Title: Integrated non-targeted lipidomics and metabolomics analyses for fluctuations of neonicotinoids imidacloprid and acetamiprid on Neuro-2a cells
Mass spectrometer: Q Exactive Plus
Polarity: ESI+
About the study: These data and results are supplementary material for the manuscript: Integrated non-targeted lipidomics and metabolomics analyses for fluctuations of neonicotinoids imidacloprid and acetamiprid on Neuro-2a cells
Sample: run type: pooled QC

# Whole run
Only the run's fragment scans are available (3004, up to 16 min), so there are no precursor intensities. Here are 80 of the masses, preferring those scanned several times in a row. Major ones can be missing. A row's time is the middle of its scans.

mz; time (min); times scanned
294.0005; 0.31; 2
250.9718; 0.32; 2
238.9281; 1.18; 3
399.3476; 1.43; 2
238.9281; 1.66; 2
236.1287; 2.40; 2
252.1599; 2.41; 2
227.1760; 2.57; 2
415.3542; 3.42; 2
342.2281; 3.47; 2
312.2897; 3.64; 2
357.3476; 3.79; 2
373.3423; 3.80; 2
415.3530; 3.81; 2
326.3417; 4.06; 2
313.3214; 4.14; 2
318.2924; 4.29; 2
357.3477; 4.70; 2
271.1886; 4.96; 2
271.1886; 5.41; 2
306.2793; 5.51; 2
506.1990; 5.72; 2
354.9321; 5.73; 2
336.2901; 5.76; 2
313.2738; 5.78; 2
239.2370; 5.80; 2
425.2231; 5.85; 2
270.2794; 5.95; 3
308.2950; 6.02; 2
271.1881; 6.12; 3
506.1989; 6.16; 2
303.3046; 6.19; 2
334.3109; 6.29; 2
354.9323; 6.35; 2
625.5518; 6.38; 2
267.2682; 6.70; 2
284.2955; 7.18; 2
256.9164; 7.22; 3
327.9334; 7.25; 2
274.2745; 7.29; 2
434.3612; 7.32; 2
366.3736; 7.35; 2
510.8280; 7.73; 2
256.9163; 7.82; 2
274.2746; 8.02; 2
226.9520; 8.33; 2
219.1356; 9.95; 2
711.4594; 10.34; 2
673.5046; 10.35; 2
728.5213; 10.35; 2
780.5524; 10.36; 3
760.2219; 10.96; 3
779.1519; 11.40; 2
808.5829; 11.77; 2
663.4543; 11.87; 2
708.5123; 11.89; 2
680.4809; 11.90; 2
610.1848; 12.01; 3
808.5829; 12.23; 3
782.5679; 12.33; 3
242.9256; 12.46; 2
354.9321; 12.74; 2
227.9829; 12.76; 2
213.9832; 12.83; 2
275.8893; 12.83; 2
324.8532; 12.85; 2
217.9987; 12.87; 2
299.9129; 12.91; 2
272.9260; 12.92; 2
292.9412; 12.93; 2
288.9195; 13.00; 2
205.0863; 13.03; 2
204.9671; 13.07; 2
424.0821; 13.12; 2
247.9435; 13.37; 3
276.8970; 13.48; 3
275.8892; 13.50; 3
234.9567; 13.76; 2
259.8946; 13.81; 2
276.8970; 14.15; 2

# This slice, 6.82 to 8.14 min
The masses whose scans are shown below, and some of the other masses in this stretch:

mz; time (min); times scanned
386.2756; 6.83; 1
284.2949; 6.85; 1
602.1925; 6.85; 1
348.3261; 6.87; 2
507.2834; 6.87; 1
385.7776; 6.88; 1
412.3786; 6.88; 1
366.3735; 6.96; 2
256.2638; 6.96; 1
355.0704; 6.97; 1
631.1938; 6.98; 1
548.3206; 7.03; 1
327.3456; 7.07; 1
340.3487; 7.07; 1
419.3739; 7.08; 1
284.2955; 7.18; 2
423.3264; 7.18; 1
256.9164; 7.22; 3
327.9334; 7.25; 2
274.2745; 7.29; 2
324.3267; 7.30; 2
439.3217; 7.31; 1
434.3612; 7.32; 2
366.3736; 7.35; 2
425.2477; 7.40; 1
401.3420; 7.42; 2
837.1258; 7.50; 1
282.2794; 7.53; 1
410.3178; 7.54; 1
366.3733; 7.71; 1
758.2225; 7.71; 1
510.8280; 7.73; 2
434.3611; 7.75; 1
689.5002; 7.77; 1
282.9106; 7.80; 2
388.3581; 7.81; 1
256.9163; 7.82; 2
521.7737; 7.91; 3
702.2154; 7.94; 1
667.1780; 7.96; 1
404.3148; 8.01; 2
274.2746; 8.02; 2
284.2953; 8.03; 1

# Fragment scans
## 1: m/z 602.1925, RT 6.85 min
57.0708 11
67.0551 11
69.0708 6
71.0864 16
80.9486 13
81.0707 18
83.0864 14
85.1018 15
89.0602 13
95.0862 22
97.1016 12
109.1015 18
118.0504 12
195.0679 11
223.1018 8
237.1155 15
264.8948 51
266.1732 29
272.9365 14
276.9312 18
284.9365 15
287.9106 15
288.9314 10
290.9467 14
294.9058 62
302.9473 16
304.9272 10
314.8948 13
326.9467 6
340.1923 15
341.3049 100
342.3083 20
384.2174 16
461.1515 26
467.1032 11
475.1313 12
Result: Low-mass fragments fit 118.0504 C4H8NO3+, 109.1015 C8H13+, 97.1016 C7H13+, 95.0862 C7H11+, 89.0602 C4H9O2+, 85.1018 C6H13+, 83.0864 C6H11+, 81.0707 C6H9+, 71.0864 C5H11+, 69.0708 C5H9+, 67.0551 C5H7+, 57.0708 C4H9+. No confident formula. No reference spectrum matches.

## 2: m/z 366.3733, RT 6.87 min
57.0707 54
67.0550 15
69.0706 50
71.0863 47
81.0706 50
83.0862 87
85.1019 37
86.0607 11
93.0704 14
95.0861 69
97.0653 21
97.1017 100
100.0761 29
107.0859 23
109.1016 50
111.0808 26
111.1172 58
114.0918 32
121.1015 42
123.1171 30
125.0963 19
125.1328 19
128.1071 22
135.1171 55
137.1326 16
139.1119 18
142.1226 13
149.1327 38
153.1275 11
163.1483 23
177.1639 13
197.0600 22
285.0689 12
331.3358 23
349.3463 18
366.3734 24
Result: Ion formula C24H48NO+; adduct and structure open. Class: Fatty Acyls.
Peak formulas, by exact mass:
57.0707 C4H9+
67.0550 C5H7+
69.0706 C5H9+
71.0863 C5H11+
81.0706 C6H9+
83.0862 C6H11+
85.1019 C6H13+
86.0607 C4H8NO+
93.0704 C7H9+
95.0861 C7H11+
97.0653 C6H9O+
97.1017 C7H13+
100.0761 C5H10NO+
107.0859 C8H11+
109.1016 C8H13+
111.0808 C7H11O+
111.1172 C8H15+
114.0918 C6H12NO+
121.1015 C9H13+
123.1171 C9H15+
125.0963 C8H13O+
125.1328 C9H17+
128.1071 C7H14NO+
135.1171 C10H15+
137.1326 C10H17+
139.1119 C9H15O+
142.1226 C8H16NO+
149.1327 C11H17+
153.1275 C10H17O+
163.1483 C12H19+
177.1639 C13H21+
331.3358 C24H43+
349.3463 C24H45O+
366.3734 C24H48NO+ precursor

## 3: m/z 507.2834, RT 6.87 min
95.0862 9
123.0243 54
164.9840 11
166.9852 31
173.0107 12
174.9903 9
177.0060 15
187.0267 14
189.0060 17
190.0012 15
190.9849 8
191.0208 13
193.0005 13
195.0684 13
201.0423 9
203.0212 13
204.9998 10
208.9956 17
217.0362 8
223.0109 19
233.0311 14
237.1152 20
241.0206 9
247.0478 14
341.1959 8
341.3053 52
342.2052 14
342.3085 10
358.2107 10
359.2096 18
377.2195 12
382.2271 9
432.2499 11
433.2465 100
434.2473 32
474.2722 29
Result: Low-mass fragments fit 95.0862 C7H11+. No confident formula. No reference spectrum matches.

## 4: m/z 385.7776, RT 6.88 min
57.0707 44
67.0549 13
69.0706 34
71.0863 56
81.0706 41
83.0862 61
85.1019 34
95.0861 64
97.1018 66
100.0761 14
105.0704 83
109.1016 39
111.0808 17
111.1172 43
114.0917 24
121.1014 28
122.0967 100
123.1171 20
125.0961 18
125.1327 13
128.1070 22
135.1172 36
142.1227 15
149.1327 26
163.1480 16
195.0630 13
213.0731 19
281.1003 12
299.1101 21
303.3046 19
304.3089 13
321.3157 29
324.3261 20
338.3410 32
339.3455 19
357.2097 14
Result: Low-mass fragments fit 163.1480 C12H19+, 149.1327 C11H17+, 135.1172 C10H15+, 125.1327 C9H17+, 123.1171 C9H15+, 122.0967 C8H12N+, 121.1014 C9H13+, 114.0917 C6H12NO+, 111.1172 C8H15+, 111.0808 C7H11O+, 109.1016 C8H13+, 105.0704 C8H9+, 100.0761 C5H10NO+, 97.1018 C7H13+, 95.0861 C7H11+, 85.1019 C6H13+, 83.0862 C6H11+, 81.0706 C6H9+, 71.0863 C5H11+, 69.0706 C5H9+, 67.0549 C5H7+, 57.0707 C4H9+. No confident formula. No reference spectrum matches.

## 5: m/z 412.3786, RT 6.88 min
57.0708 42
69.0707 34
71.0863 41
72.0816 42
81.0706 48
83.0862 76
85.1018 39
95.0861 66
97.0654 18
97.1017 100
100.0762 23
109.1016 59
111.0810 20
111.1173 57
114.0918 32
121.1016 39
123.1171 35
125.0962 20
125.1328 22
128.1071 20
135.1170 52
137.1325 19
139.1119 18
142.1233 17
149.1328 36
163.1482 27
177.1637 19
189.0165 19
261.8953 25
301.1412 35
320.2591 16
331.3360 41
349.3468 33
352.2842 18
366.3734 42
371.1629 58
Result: Best ion formula, uncertain: C25H50NO3+. Another ion of the same compound would help confirm this.
Peak formulas, by exact mass:
57.0708 C4H9+
69.0707 C5H9+
71.0863 C5H11+
72.0816 C4H10N+
81.0706 C6H9+
83.0862 C6H11+
85.1018 C6H13+
95.0861 C7H11+
97.0654 C6H9O+
97.1017 C7H13+
100.0762 C5H10NO+
109.1016 C8H13+
111.0810 C7H11O+
111.1173 C8H15+
114.0918 C6H12NO+
121.1016 C9H13+
123.1171 C9H15+
125.0962 C8H13O+
125.1328 C9H17+
128.1071 C7H14NO+
135.1170 C10H15+
137.1325 C10H17+
139.1119 C9H15O+
142.1233 C8H16NO+
149.1328 C11H17+
163.1482 C12H19+
177.1637 C13H21+
331.3360 C24H43+
349.3468 C24H45O+
366.3734 C24H48NO+

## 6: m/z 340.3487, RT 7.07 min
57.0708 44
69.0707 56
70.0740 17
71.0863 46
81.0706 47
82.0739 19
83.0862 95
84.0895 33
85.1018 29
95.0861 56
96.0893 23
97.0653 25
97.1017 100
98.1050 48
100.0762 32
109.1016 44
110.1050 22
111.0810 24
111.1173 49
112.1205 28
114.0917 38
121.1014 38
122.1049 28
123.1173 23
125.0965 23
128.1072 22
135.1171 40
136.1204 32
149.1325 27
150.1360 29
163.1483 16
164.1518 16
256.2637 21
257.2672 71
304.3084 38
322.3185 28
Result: Low-mass fragments fit 135.1171 C10H15+, 125.0965 C8H13O+, 123.1173 C9H15+, 121.1014 C9H13+, 114.0917 C6H12NO+, 111.1173 C8H15+, 111.0810 C7H11O+, 109.1016 C8H13+, 100.0762 C5H10NO+, 97.1017 C7H13+, 97.0653 C6H9O+, 95.0861 C7H11+, 85.1018 C6H13+, 83.0862 C6H11+, 81.0706 C6H9+, 71.0863 C5H11+, 69.0707 C5H9+, 57.0708 C4H9+. No confident formula. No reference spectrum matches.

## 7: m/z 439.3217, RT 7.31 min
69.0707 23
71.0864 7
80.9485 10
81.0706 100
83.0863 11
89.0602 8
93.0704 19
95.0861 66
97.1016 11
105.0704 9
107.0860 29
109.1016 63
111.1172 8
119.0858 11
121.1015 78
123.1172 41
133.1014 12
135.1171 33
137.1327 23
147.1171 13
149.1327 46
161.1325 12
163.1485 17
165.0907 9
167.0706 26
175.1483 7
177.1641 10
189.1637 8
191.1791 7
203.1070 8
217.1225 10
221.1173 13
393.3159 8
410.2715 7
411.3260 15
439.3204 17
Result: Ion formula C29H43O3+; adduct and structure open.
Peak formulas, by exact mass:
69.0707 C5H9+
71.0864 C5H11+
81.0706 C6H9+
83.0863 C6H11+
93.0704 C7H9+
95.0861 C7H11+
97.1016 C7H13+
105.0704 C8H9+
107.0860 C8H11+
109.1016 C8H13+
111.1172 C8H15+
119.0858 C9H11+
121.1015 C9H13+
123.1172 C9H15+
133.1014 C10H13+
135.1171 C10H15+
137.1327 C10H17+
147.1171 C11H15+
149.1327 C11H17+
161.1325 C12H17+
163.1485 C12H19+
165.0907 C10H13O2+
167.0706 C9H11O3+
175.1483 C13H19+
177.1641 C13H21+
189.1637 C14H21+
191.1791 C14H23+
203.1070 C13H15O2+
217.1225 C14H17O2+
221.1173 C13H17O3+
393.3159 C28H41O+
411.3260 C28H43O2+
439.3204 C29H43O3+ precursor

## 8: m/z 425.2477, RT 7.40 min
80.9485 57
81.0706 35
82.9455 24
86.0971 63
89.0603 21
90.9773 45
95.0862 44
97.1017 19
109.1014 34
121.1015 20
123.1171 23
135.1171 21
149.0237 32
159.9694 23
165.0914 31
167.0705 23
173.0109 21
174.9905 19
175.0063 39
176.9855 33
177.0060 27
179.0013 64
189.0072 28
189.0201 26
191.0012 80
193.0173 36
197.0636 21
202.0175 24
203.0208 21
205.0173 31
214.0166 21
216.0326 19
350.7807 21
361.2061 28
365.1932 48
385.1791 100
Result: Low-mass fragments fit 135.1171 C10H15+, 123.1171 C9H15+, 121.1015 C9H13+, 109.1014 C8H13+, 97.1017 C7H13+, 95.0862 C7H11+, 89.0603 C4H9O2+, 86.0971 C5H12N+, 81.0706 C6H9+. Often a marker: 89.0603 (polyethylene glycol unit), 86.0971 (leucine or isoleucine immonium); isomers are possible. No confident formula. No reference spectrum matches.

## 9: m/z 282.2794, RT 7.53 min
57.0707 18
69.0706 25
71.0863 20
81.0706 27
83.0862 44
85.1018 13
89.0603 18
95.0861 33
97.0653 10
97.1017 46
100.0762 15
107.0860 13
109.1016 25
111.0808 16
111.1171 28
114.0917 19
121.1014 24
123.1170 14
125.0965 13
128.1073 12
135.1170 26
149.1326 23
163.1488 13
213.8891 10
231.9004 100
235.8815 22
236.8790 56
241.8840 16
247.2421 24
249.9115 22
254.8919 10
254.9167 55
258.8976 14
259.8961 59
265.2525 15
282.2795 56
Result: Ion formula C18H36NO+; adduct and structure open.
Peak formulas, by exact mass:
57.0707 C4H9+
69.0706 C5H9+
71.0863 C5H11+
81.0706 C6H9+
83.0862 C6H11+
85.1018 C6H13+
95.0861 C7H11+
97.0653 C6H9O+
97.1017 C7H13+
100.0762 C5H10NO+
107.0860 C8H11+
109.1016 C8H13+
111.0808 C7H11O+
111.1171 C8H15+
114.0917 C6H12NO+
121.1014 C9H13+
123.1170 C9H15+
125.0965 C8H13O+
128.1073 C7H14NO+
135.1170 C10H15+
149.1326 C11H17+
247.2421 C18H31+
265.2525 C18H33O+
282.2795 C18H36NO+ precursor

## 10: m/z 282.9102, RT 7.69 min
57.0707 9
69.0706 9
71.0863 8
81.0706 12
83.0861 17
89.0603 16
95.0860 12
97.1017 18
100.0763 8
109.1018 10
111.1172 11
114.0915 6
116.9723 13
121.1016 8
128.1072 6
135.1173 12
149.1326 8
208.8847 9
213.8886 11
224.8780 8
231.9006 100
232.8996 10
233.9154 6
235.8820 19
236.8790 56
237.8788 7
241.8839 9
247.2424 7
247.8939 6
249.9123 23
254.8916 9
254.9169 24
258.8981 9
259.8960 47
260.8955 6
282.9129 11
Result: Reads as inorganic or metal-containing ion.

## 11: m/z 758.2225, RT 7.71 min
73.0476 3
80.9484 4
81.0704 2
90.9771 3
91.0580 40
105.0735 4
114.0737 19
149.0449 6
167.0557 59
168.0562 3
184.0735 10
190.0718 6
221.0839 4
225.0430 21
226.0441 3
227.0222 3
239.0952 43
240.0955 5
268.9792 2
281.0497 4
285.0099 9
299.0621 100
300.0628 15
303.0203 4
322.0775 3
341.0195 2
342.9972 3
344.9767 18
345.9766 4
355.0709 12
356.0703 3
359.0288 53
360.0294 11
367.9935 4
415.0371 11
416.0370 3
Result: Reads as siloxane background ion.

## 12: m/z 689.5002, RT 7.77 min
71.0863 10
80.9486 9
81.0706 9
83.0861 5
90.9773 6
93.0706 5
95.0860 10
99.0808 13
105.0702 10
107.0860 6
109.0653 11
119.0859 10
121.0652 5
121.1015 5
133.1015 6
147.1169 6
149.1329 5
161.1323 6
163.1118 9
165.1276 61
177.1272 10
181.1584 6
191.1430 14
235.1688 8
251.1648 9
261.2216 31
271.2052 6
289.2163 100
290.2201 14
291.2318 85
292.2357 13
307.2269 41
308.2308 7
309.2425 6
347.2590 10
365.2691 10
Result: Ion formula C41H69O8+; adduct and structure open. Class: Fatty Acyls.
Peak formulas, by exact mass:
71.0863 C5H11+
81.0706 C6H9+
83.0861 C6H11+
93.0706 C7H9+
95.0860 C7H11+
99.0808 C6H11O+
105.0702 C8H9+
107.0860 C8H11+
109.0653 C7H9O+
119.0859 C9H11+
121.0652 C8H9O+
121.1015 C9H13+
133.1015 C10H13+
147.1169 C11H15+
149.1329 C11H17+
161.1323 C12H17+
163.1118 C11H15O+
165.1276 C11H17O+
177.1272 C12H17O+
181.1584 C12H21O+
191.1430 C13H19O+
251.1648 C15H23O3+
261.2216 C18H29O+
289.2163 C19H29O2+
291.2318 C19H31O2+
307.2269 C19H31O3+
309.2425 C19H33O3+
347.2590 C22H35O3+
365.2691 C22H37O4+

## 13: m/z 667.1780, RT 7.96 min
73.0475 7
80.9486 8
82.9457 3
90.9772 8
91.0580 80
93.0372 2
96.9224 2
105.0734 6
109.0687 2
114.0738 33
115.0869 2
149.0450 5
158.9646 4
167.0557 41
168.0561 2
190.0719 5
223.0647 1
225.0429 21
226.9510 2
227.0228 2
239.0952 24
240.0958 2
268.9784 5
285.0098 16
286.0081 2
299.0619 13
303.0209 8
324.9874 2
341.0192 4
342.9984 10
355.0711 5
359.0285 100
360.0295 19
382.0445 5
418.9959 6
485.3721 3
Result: Reads as siloxane background ion.

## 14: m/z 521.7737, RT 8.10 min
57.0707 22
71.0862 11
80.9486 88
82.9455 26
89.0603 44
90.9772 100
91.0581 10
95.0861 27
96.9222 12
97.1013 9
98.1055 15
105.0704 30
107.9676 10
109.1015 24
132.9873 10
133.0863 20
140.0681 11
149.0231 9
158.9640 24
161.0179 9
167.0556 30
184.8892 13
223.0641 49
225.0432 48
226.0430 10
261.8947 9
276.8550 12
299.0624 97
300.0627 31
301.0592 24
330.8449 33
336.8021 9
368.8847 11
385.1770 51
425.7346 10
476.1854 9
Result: Low-mass fragments fit 133.0863 C6H13O3+, 109.1015 C8H13+, 105.0704 C8H9+, 97.1013 C7H13+, 95.0861 C7H11+, 89.0603 C4H9O2+, 71.0862 C5H11+, 57.0707 C4H9+. Often a marker: 133.0863 (polyethylene glycol unit), 89.0603 (polyethylene glycol unit); isomers are possible. No confident formula. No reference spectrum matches.

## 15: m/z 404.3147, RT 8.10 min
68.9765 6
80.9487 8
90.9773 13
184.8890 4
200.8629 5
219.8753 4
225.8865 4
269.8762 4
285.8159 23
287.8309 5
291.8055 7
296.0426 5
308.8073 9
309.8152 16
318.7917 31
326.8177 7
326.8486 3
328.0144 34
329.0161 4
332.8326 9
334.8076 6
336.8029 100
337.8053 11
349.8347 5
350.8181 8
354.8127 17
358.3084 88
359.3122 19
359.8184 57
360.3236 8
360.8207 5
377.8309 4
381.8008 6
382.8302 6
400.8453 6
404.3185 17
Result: Best ion formula, uncertain: C23H43NNaO3+. Another ion of the same compound would help confirm this. Some main peaks are unassigned, so the spectrum may be mixed.

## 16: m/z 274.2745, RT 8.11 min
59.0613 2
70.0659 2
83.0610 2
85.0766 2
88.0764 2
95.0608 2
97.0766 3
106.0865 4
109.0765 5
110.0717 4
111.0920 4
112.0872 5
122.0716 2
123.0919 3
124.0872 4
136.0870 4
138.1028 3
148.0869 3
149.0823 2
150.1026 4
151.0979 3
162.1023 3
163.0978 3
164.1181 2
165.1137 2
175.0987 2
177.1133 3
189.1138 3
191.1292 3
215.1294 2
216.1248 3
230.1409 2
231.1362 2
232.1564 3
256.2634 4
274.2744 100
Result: Best ion formula, uncertain: C16H36NO2+.

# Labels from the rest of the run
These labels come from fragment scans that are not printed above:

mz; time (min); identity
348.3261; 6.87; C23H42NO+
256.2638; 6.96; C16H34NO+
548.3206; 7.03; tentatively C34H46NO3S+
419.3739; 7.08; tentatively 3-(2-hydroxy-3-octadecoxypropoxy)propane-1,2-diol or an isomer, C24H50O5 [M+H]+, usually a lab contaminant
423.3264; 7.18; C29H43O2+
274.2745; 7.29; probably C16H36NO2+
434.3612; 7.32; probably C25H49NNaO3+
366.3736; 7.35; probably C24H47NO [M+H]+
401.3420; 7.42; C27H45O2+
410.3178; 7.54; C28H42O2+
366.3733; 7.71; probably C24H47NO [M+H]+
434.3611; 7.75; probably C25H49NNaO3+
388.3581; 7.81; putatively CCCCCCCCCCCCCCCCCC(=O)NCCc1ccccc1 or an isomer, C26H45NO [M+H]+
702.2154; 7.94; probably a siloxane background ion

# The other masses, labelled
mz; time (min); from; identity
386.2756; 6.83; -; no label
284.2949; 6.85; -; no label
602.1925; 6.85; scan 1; no label
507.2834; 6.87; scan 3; no label
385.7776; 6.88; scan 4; no label
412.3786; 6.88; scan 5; tentatively C25H50NO3+
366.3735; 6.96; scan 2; C24H48NO+
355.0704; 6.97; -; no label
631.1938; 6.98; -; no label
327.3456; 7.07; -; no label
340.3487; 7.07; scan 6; no label
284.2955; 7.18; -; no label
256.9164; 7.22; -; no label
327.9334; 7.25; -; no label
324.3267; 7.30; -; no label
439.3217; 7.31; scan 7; C29H43O3+
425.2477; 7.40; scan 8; no label
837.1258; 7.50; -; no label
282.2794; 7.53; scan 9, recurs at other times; C18H36NO+ (perhaps background, or a peak's tail)
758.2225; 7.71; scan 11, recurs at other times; probably a siloxane background ion (perhaps background, or a peak's tail)
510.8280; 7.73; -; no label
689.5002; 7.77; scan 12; C41H69O8+
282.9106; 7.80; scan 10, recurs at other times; probably an inorganic or metal-containing ion (perhaps background, or a peak's tail)
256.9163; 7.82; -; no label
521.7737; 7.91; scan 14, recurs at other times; no label (perhaps background, or a peak's tail)
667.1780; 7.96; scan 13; probably a siloxane background ion
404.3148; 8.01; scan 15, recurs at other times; tentatively C23H43NNaO3+ (the spectrum may be mixed) (perhaps background, or a peak's tail)
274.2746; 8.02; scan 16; tentatively C16H36NO2+
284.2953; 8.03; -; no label